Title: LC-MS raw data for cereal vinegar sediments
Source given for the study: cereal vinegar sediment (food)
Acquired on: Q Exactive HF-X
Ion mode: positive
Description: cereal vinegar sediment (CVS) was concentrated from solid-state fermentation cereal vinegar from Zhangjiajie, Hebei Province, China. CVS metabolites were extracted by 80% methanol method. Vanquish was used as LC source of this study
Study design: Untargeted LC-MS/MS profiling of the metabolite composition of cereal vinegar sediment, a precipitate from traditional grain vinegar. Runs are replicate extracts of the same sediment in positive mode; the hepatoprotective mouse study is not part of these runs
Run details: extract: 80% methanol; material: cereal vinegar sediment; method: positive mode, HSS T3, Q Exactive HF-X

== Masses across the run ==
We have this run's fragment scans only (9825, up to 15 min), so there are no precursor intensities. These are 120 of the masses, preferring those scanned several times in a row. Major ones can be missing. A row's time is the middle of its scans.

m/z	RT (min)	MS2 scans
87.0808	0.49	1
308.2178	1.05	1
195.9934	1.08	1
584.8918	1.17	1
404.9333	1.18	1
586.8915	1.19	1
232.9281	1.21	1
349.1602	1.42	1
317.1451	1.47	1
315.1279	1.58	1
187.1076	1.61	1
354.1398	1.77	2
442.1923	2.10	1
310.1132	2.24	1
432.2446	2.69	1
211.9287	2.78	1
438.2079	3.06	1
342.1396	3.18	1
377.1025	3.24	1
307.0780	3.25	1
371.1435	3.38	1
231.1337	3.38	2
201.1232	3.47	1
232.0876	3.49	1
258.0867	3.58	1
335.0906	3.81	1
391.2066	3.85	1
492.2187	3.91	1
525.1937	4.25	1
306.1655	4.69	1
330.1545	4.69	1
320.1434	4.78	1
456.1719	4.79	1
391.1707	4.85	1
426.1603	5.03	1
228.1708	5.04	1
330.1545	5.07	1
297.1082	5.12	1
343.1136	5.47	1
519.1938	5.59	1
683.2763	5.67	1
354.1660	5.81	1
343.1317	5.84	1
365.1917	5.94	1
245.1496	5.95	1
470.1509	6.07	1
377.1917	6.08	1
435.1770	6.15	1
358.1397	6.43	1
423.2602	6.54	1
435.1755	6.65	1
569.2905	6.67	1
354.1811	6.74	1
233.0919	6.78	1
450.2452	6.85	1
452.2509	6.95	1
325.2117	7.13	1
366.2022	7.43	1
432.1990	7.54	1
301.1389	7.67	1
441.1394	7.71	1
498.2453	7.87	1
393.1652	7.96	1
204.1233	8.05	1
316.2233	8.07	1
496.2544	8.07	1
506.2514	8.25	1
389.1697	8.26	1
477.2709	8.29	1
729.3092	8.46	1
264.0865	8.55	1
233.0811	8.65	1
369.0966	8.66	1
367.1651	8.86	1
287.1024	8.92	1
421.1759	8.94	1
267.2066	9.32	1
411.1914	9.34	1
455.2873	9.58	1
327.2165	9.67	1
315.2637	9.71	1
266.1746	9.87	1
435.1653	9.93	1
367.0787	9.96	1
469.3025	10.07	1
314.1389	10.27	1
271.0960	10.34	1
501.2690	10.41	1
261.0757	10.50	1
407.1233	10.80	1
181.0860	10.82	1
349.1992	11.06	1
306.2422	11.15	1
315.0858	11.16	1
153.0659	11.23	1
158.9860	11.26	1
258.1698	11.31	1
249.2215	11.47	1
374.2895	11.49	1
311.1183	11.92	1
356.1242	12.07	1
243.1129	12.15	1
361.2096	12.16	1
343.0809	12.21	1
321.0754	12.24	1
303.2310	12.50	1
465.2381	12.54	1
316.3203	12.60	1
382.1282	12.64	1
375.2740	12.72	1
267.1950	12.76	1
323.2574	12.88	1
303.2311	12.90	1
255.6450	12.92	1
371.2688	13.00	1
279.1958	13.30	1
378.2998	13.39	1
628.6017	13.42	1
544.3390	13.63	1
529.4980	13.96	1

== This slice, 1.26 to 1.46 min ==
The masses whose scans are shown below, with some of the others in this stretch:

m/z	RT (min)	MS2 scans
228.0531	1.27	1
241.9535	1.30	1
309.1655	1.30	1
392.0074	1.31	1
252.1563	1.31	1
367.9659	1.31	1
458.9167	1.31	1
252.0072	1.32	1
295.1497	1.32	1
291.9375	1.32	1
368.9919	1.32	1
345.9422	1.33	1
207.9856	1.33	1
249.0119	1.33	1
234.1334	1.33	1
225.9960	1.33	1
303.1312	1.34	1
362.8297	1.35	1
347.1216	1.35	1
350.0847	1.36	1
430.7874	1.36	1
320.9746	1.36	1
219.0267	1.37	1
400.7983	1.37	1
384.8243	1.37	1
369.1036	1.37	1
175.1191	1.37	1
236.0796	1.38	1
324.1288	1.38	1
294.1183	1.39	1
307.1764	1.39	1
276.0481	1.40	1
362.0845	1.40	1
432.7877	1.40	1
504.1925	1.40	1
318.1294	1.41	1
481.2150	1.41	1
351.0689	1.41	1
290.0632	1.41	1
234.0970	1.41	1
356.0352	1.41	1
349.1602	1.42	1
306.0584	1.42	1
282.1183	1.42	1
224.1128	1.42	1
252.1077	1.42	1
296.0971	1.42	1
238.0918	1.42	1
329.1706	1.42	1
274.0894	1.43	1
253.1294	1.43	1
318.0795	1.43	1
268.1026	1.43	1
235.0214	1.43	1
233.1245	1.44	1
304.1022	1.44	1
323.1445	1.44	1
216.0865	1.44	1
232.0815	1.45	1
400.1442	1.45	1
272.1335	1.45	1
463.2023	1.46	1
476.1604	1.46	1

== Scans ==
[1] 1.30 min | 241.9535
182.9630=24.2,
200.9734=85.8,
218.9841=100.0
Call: Reads as inorganic or metal-containing ion.

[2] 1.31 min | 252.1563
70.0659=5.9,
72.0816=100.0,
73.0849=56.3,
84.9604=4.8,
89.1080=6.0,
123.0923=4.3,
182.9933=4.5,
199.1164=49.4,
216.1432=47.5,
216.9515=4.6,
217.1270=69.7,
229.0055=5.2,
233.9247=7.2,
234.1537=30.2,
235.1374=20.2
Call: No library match. No formula scored well. By mass alone: 89.1080 C4H13N2+, 72.0816 C4H10N+, 70.0659 C4H8N+.

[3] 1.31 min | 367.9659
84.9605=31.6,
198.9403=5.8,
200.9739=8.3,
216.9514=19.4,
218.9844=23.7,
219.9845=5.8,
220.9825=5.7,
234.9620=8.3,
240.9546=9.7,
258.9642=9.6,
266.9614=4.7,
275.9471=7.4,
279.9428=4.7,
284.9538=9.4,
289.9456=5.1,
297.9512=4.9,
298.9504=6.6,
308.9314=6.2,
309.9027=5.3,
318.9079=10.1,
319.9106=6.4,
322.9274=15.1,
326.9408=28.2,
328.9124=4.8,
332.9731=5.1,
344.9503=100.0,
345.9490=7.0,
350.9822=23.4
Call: Reads as inorganic or metal-containing ion.

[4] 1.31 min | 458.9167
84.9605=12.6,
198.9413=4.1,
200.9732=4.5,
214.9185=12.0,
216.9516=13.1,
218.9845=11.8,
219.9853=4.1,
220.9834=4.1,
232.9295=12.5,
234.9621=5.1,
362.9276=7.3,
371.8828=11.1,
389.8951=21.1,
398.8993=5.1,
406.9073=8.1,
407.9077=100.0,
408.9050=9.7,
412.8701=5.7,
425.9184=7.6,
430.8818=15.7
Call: Reads as inorganic or metal-containing ion.

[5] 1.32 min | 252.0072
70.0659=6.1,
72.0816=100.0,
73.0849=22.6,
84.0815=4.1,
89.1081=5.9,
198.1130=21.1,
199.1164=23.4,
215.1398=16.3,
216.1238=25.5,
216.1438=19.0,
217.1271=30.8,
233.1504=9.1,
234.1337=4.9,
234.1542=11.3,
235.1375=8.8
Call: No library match. No formula scored well.

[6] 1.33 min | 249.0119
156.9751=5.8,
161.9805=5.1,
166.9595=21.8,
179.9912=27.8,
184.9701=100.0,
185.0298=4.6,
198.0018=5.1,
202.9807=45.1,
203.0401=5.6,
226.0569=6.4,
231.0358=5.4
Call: Reads as inorganic or metal-containing ion.

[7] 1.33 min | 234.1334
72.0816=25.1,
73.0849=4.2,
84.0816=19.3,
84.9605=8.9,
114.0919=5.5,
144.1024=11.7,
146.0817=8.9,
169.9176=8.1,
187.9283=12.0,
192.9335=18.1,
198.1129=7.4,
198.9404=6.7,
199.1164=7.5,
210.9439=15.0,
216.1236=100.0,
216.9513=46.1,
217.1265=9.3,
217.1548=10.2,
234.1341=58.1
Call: Likely formula C10H19NO5 ([M+H]+, ion C10H20NO5+).
Fragment ions: 72.0816 C4H10N+; 84.0816 C5H10N+; 114.0919 C6H12NO+; 144.1024 C7H14NO2+ (C3H6O3 lost); 146.0817 C6H12NO3+ (C4H8O2 lost); 198.1129 C10H16NO3+ (2 H2O lost); 216.1236 C10H18NO4+ (H2O lost); 234.1341 precursor

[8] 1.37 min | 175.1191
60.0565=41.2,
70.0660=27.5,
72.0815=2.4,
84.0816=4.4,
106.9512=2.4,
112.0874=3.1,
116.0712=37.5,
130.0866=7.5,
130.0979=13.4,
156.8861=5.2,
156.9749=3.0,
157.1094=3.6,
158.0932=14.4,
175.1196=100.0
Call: Neutral formula C6H14N4O2 ([M+H]+); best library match Arginine, SMILES N=C(N)NCCCC(N)C(=O)O.
Fragment ions: 70.0660 C4H8N+; 72.0815 C4H10N+; 112.0874 C5H10N3+ (CH5NO2 lost); 116.0712 C5H10NO2+ from *CCCC(N)C(=O)O; 130.0979 C5H12N3O+ (CH3NO lost); 157.1094 C6H13N4O+ (H2O lost); 158.0932 C6H12N3O2+ (NH3 lost); 175.1196 precursor

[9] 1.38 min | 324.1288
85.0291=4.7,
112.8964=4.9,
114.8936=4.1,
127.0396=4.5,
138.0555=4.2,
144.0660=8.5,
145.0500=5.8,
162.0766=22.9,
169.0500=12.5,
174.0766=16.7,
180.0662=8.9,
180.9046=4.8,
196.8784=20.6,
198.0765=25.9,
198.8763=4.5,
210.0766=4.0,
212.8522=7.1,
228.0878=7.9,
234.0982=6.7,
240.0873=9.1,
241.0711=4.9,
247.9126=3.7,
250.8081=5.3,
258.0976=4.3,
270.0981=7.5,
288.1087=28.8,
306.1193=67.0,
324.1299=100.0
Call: Composition C12H22NO9+; not identified further.
Fragment ions: 85.0291 C4H5O2+; 127.0396 C6H7O3+; 138.0555 C7H8NO2+; 144.0660 C6H10NO3+; 145.0500 C6H9O4+; 162.0766 C6H12NO4+; 169.0500 C8H9O4+; 174.0766 C7H12NO4+; 180.0662 C9H10NO3+; 198.0765 C9H12NO4+; 210.0766 C10H12NO4+; 228.0878 C10H14NO5+; 234.0982 C9H16NO6+ (C3H6O3 lost); 240.0873 C11H14NO5+; 241.0711 C11H13O6+; 258.0976 C11H16NO6+; 270.0981 C12H16NO6+ (3 H2O lost); 288.1087 C12H18NO7+ (2 H2O lost); 306.1193 C12H20NO8+ (H2O lost); 324.1299 precursor

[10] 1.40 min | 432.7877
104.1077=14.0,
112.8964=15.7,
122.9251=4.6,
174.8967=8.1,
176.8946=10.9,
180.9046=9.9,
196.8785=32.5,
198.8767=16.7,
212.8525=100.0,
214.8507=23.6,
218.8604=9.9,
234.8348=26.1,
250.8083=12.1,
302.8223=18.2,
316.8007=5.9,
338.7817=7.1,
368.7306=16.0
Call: Reads as inorganic or metal-containing ion.

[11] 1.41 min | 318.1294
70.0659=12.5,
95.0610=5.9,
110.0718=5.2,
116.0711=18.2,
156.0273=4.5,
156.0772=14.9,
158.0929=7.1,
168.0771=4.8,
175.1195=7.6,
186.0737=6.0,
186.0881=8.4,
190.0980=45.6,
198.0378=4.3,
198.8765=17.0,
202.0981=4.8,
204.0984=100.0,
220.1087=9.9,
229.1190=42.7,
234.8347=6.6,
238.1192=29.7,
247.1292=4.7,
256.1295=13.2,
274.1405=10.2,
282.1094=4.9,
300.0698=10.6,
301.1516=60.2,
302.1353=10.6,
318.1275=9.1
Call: Likely formula C12H19N3O7 ([M+H]+, ion C12H20N3O7+).
Fragment ions: 70.0659 C4H8N+; 95.0610 C5H7N2+; 110.0718 C5H8N3+; 116.0711 C5H10NO2+; 156.0772 C6H10N3O2+; 158.0929 C6H12N3O2+; 168.0771 C7H10N3O2+; 186.0737 C3H12N3O6+; 186.0881 C7H12N3O3+; 190.0980 C10H12N3O+; 202.0981 C11H12N3O+; 204.0984 C7H14N3O4+; 220.1087 C11H14N3O2+; 229.1190 C10H17N2O4+ (C2H3NO3 lost); 238.1192 C11H16N3O3+ (CH4O4 lost); 247.1292 C10H19N2O5+ (C2HNO2 lost); 256.1295 C11H18N3O4+ (CH2O3 lost); 274.1405 C11H20N3O5+ (CO2 lost); 282.1094 C12H16N3O5+ (2 H2O lost); 318.1275 precursor

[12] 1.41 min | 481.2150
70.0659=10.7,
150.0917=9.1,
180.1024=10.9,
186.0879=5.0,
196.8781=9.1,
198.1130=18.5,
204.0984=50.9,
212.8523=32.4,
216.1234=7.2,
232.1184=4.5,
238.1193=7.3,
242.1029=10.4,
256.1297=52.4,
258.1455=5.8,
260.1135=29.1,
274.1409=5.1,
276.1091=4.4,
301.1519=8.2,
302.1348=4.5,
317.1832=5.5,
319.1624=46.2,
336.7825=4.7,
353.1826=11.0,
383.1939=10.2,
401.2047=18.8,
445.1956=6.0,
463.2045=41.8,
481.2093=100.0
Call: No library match. No formula scored well. Losses from the precursor: 2 H2O to 445.1956, C6H12O6 to 301.1519. By mass alone: 150.0917 C9H12NO+, 70.0659 C4H8N+. Possible markers: 70.0659 (proline immonium).

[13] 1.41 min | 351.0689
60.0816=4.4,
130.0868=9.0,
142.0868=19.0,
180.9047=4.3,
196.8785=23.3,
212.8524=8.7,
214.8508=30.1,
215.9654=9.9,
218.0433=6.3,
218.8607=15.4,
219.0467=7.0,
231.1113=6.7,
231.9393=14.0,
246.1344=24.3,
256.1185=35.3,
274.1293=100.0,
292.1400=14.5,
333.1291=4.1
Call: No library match. No formula scored well. By mass alone: 142.0868 C7H12NO2+, 130.0868 C6H12NO2+.

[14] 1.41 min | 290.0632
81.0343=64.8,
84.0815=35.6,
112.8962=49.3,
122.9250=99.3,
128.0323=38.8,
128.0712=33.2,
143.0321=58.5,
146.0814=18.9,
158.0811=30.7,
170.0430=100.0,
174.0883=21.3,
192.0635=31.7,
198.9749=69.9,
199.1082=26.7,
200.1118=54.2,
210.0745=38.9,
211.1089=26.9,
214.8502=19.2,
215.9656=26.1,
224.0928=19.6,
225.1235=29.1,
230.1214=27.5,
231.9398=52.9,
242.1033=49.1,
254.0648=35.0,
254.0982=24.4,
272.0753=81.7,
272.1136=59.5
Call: Composition C9H17KNO7+; not identified further. This ion alone may not settle the call.

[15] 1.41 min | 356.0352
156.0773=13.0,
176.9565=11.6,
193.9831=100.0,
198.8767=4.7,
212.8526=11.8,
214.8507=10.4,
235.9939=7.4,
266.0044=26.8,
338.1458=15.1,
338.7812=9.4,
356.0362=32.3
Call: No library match. Formula candidates: C15H15ClNO5S+ 0.12. Losses from the precursor: C6H10O5 to 193.9831.

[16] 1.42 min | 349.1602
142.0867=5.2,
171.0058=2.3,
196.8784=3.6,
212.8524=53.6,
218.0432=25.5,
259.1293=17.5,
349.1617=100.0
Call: Composition C14H25N2O8+; not identified further. This ion alone may not settle the call.

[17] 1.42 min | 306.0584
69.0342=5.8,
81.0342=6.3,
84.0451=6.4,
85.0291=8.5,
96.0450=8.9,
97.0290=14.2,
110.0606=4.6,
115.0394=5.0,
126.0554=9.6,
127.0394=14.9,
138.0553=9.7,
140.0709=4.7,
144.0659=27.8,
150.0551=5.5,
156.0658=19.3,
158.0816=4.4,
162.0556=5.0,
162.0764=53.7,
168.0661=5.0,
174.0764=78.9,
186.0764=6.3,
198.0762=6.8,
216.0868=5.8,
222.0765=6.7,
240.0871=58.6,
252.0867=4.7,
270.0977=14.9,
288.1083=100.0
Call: Likely formula C9H17NO8 ([M+K]+, ion C9H17KNO8+). This ion alone may not settle the call.
Fragment ions: 69.0342 C4H5O+; 81.0342 C5H5O+; 84.0451 C4H6NO+; 85.0291 C4H5O2+; 96.0450 C5H6NO+; 97.0290 C5H5O2+; 110.0606 C6H8NO+; 115.0394 C5H7O3+; 126.0554 C6H8NO2+; 127.0394 C6H7O3+; 138.0553 C7H8NO2+; 140.0709 C7H10NO2+; 144.0659 C6H10NO3+; 150.0551 C8H8NO2+; 156.0658 C7H10NO3+; 158.0816 C7H12NO3+; 162.0556 C9H8NO2+; 162.0764 C6H12NO4+; 168.0661 C8H10NO3+; 174.0764 C7H12NO4+; 186.0764 C8H12NO4+; 198.0762 C9H12NO4+; 216.0868 C9H14NO5+

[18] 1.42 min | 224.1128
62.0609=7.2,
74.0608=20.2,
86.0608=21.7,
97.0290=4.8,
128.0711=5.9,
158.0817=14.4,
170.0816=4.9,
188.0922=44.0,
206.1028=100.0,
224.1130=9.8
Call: Level 3: related to the [M+H]+ ion of a known compound, CC(NC(C=O)C(O)C(O)C(O)CO)C(O)O, with -CH2O (-30.0106 Da). Ion C8H18NO6+, neutral C8H17NO6.
Fragment ions: 62.0609 C2H8NO+; 74.0608 C3H8NO+; 86.0608 C4H8NO+; 97.0290 C5H5O2+; 128.0711 C6H10NO2+; 158.0817 C7H12NO3+; 170.0816 C8H12NO3+ (3 H2O lost); 188.0922 C8H14NO4+ (2 H2O lost); 206.1028 C8H16NO5+ (H2O lost); 224.1130 precursor

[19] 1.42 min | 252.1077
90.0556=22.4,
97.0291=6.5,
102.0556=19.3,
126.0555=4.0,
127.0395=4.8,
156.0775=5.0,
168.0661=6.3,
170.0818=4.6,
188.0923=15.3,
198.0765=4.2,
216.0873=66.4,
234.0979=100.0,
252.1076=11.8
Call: Likely formula C9H17NO7 ([M+H]+, ion C9H18NO7+).
Fragment ions: 90.0556 C3H8NO2+; 97.0291 C5H5O2+; 102.0556 C4H8NO2+; 126.0555 C6H8NO2+; 127.0395 C6H7O3+; 168.0661 C8H10NO3+; 170.0818 C8H12NO3+; 188.0923 C8H14NO4+ (CH2O2 + H2O lost); 198.0765 C9H12NO4+ (3 H2O lost); 216.0873 C9H14NO5+ (2 H2O lost); 234.0979 C9H16NO6+ (H2O lost); 252.1076 precursor
Ranked candidates for C9H17NO7 [M+H]+: 0.21 N-(1-Deoxy-1-fructosyl)alanine, CC(NCC1(O)OC(CO)C(O)C1O)C(=O)O; 0.16 N-(1-deoxy-fructopyranos-1-yl)-alanine betaine, CC(NCC1(O)OCC(O)C(O)C1O)C(=O)O; 0.14 CC(NC(C=O)C(O)C(O)C(O)CO)C(=O)O; 0.04 CC(NCC(=O)C(O)C(O)C(O)CO)C(=O)O; 0.45 something else

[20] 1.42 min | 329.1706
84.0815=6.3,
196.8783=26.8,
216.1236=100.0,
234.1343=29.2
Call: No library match. Formula candidates: C15H25N2O6+ 0.70. If right, neutral C15H24N2O6, [M+H]+. Assuming C15H25N2O6+: peaks explained: 234.1343 C10H20NO5+, 216.1236 C10H18NO4+, 84.0815 C5H10N+.

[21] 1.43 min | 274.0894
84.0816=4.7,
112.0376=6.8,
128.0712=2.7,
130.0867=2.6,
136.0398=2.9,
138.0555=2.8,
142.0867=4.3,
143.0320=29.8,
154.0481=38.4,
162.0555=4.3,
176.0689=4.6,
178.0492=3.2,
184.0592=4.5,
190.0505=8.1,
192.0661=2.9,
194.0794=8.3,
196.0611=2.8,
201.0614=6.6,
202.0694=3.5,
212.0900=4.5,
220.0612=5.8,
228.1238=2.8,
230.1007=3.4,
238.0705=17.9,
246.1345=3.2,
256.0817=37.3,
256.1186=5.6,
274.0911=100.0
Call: Likely CC(NC(C=O)C(O)C(O)C(O)CO)C(=O)O or a close isomer (C9H17NO7, [M+Na]+). Class: Organooxygen compounds.
Fragment ions: 84.0816 C5H10N+; 112.0376 C3H7NNaO2+; 128.0712 C6H10NO2+; 130.0867 C6H12NO2+; 136.0398 C7H6NO2+; 138.0555 C7H8NO2+; 142.0867 C7H12NO2+; 143.0320 C4H8NaO4+; 154.0481 C5H9NNaO3+; 184.0592 C6H11NNaO4+ (C3H6O3 lost); 194.0794 C8H13NNaO3+ (CH4O4 lost); 196.0611 C9H10NO4+; 202.0694 C6H13NNaO5+ (C3H4O2 lost); 212.0900 C8H15NNaO4+ (CH2O3 lost); 230.1007 C8H17NNaO5+ (CO2 lost); 274.0911 precursor
Ranked candidates for C9H17NO7 [M+Na]+: 0.18 CC(NC(C=O)C(O)C(O)C(O)CO)C(=O)O; 0.82 something else

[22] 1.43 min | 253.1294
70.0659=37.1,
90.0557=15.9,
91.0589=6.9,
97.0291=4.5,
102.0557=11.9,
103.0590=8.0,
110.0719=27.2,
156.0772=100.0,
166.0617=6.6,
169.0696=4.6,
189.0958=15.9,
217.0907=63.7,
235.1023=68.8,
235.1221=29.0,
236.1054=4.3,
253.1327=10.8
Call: Best ion formula, uncertain: C11H17N4O3+. This spectrum alone may not be enough to confirm it.
Fragment ions: 70.0659 C4H8N+; 90.0557 C3H8NO2+; 97.0291 C5H5O2+; 102.0557 C4H8NO2+; 110.0719 C5H8N3+; 156.0772 C6H10N3O2+ (C5H7NO lost); 166.0617 C7H8N3O2+ (C4H9NO lost); 253.1327 precursor
Ranked candidates for C11H16N4O3 [M+H]+: 0.24 Pro-His, O=C(O)C(Cc1cnc[nH]1)NC(=O)C1CCCN1; 0.76 something else

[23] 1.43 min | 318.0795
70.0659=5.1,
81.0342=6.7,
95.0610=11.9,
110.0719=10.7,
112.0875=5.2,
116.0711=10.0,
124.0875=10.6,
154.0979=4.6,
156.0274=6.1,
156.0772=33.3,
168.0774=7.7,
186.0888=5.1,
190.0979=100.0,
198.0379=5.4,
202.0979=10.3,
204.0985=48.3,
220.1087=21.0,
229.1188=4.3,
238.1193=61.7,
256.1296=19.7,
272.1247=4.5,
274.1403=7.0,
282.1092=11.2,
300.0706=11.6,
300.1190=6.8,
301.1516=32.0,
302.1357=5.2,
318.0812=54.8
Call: Composition C10H17NNaO9+; not identified further. This ion alone may not settle the call. Much of the strong signal is not assigned to this ion.

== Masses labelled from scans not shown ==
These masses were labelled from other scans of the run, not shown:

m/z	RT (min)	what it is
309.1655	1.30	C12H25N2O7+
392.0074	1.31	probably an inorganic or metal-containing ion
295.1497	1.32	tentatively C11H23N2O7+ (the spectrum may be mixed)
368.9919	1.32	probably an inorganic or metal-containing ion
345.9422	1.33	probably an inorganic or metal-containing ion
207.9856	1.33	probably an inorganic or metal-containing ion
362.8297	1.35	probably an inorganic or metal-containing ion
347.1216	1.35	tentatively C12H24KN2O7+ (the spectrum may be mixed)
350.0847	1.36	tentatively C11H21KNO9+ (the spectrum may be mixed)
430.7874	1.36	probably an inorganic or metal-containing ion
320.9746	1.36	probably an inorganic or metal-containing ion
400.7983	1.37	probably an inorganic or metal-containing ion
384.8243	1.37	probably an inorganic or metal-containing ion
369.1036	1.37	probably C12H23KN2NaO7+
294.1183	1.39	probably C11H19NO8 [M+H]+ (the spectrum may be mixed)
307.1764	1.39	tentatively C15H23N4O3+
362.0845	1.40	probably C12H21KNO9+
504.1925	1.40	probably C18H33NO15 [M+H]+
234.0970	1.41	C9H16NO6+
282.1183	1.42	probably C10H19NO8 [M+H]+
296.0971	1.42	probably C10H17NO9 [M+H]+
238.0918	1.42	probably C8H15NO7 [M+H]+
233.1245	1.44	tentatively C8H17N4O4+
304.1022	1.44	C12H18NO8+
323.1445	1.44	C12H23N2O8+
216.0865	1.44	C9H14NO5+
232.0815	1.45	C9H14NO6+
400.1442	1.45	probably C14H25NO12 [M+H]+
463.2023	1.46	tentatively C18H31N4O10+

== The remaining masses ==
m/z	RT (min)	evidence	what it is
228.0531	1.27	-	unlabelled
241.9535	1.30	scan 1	probably an inorganic or metal-containing ion
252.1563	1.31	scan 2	unlabelled
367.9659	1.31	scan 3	probably an inorganic or metal-containing ion
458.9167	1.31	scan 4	probably an inorganic or metal-containing ion
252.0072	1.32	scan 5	unlabelled
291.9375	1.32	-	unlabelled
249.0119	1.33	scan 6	probably an inorganic or metal-containing ion
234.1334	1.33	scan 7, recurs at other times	probably C10H19NO5 [M+H]+ (perhaps background, or a peak's tail)
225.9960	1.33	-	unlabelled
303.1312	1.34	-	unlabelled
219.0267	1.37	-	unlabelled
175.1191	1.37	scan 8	putatively Arginine, C6H14N4O2 [M+H]+
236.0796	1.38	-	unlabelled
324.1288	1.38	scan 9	C12H22NO9+
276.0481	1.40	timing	probably [M+K]+ of the molecule that gives 238.0918 (C8H15NO7)
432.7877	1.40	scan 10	probably an inorganic or metal-containing ion
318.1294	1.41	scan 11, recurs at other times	probably C12H19N3O7 [M+H]+ (perhaps background, or a peak's tail)
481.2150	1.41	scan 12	unlabelled
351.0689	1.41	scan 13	unlabelled
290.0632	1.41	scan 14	probably C9H17KNO7+
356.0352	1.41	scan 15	unlabelled
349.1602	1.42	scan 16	probably C14H25N2O8+
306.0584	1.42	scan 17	probably C9H17NO8 [M+K]+
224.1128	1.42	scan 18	probably C8H17NO6 [M+H]+
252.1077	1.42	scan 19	probably C9H17NO7 [M+H]+
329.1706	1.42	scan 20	unlabelled
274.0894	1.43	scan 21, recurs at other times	likely CC(NC(C=O)C(O)C(O)C(O)CO)C(=O)O or an isomer, C9H17NO7 [M+Na]+ (perhaps background, or a peak's tail)
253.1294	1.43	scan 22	tentatively C11H17N4O3+
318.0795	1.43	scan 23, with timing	probably [M+Na]+ of the molecule that gives 296.0971 (C10H17NO9)
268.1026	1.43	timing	probably [M+H]+ of the molecule that gives 306.0584 (C9H17NO8)
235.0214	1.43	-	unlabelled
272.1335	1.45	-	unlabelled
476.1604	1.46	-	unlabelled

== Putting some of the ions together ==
- At 1.42 min, 2 masses probably come from one molecule, C9H17NO8: 306.0584 [M+K]+ and 268.1026 [M+H]+.
- At 1.42 min, 2 masses probably come from one molecule, C10H17NO9: 296.0971 [M+H]+ and 318.0795 [M+Na]+.
- At 1.42 min, 2 masses probably come from one molecule, C8H15NO7: 238.0918 [M+H]+ and 276.0481 [M+K]+.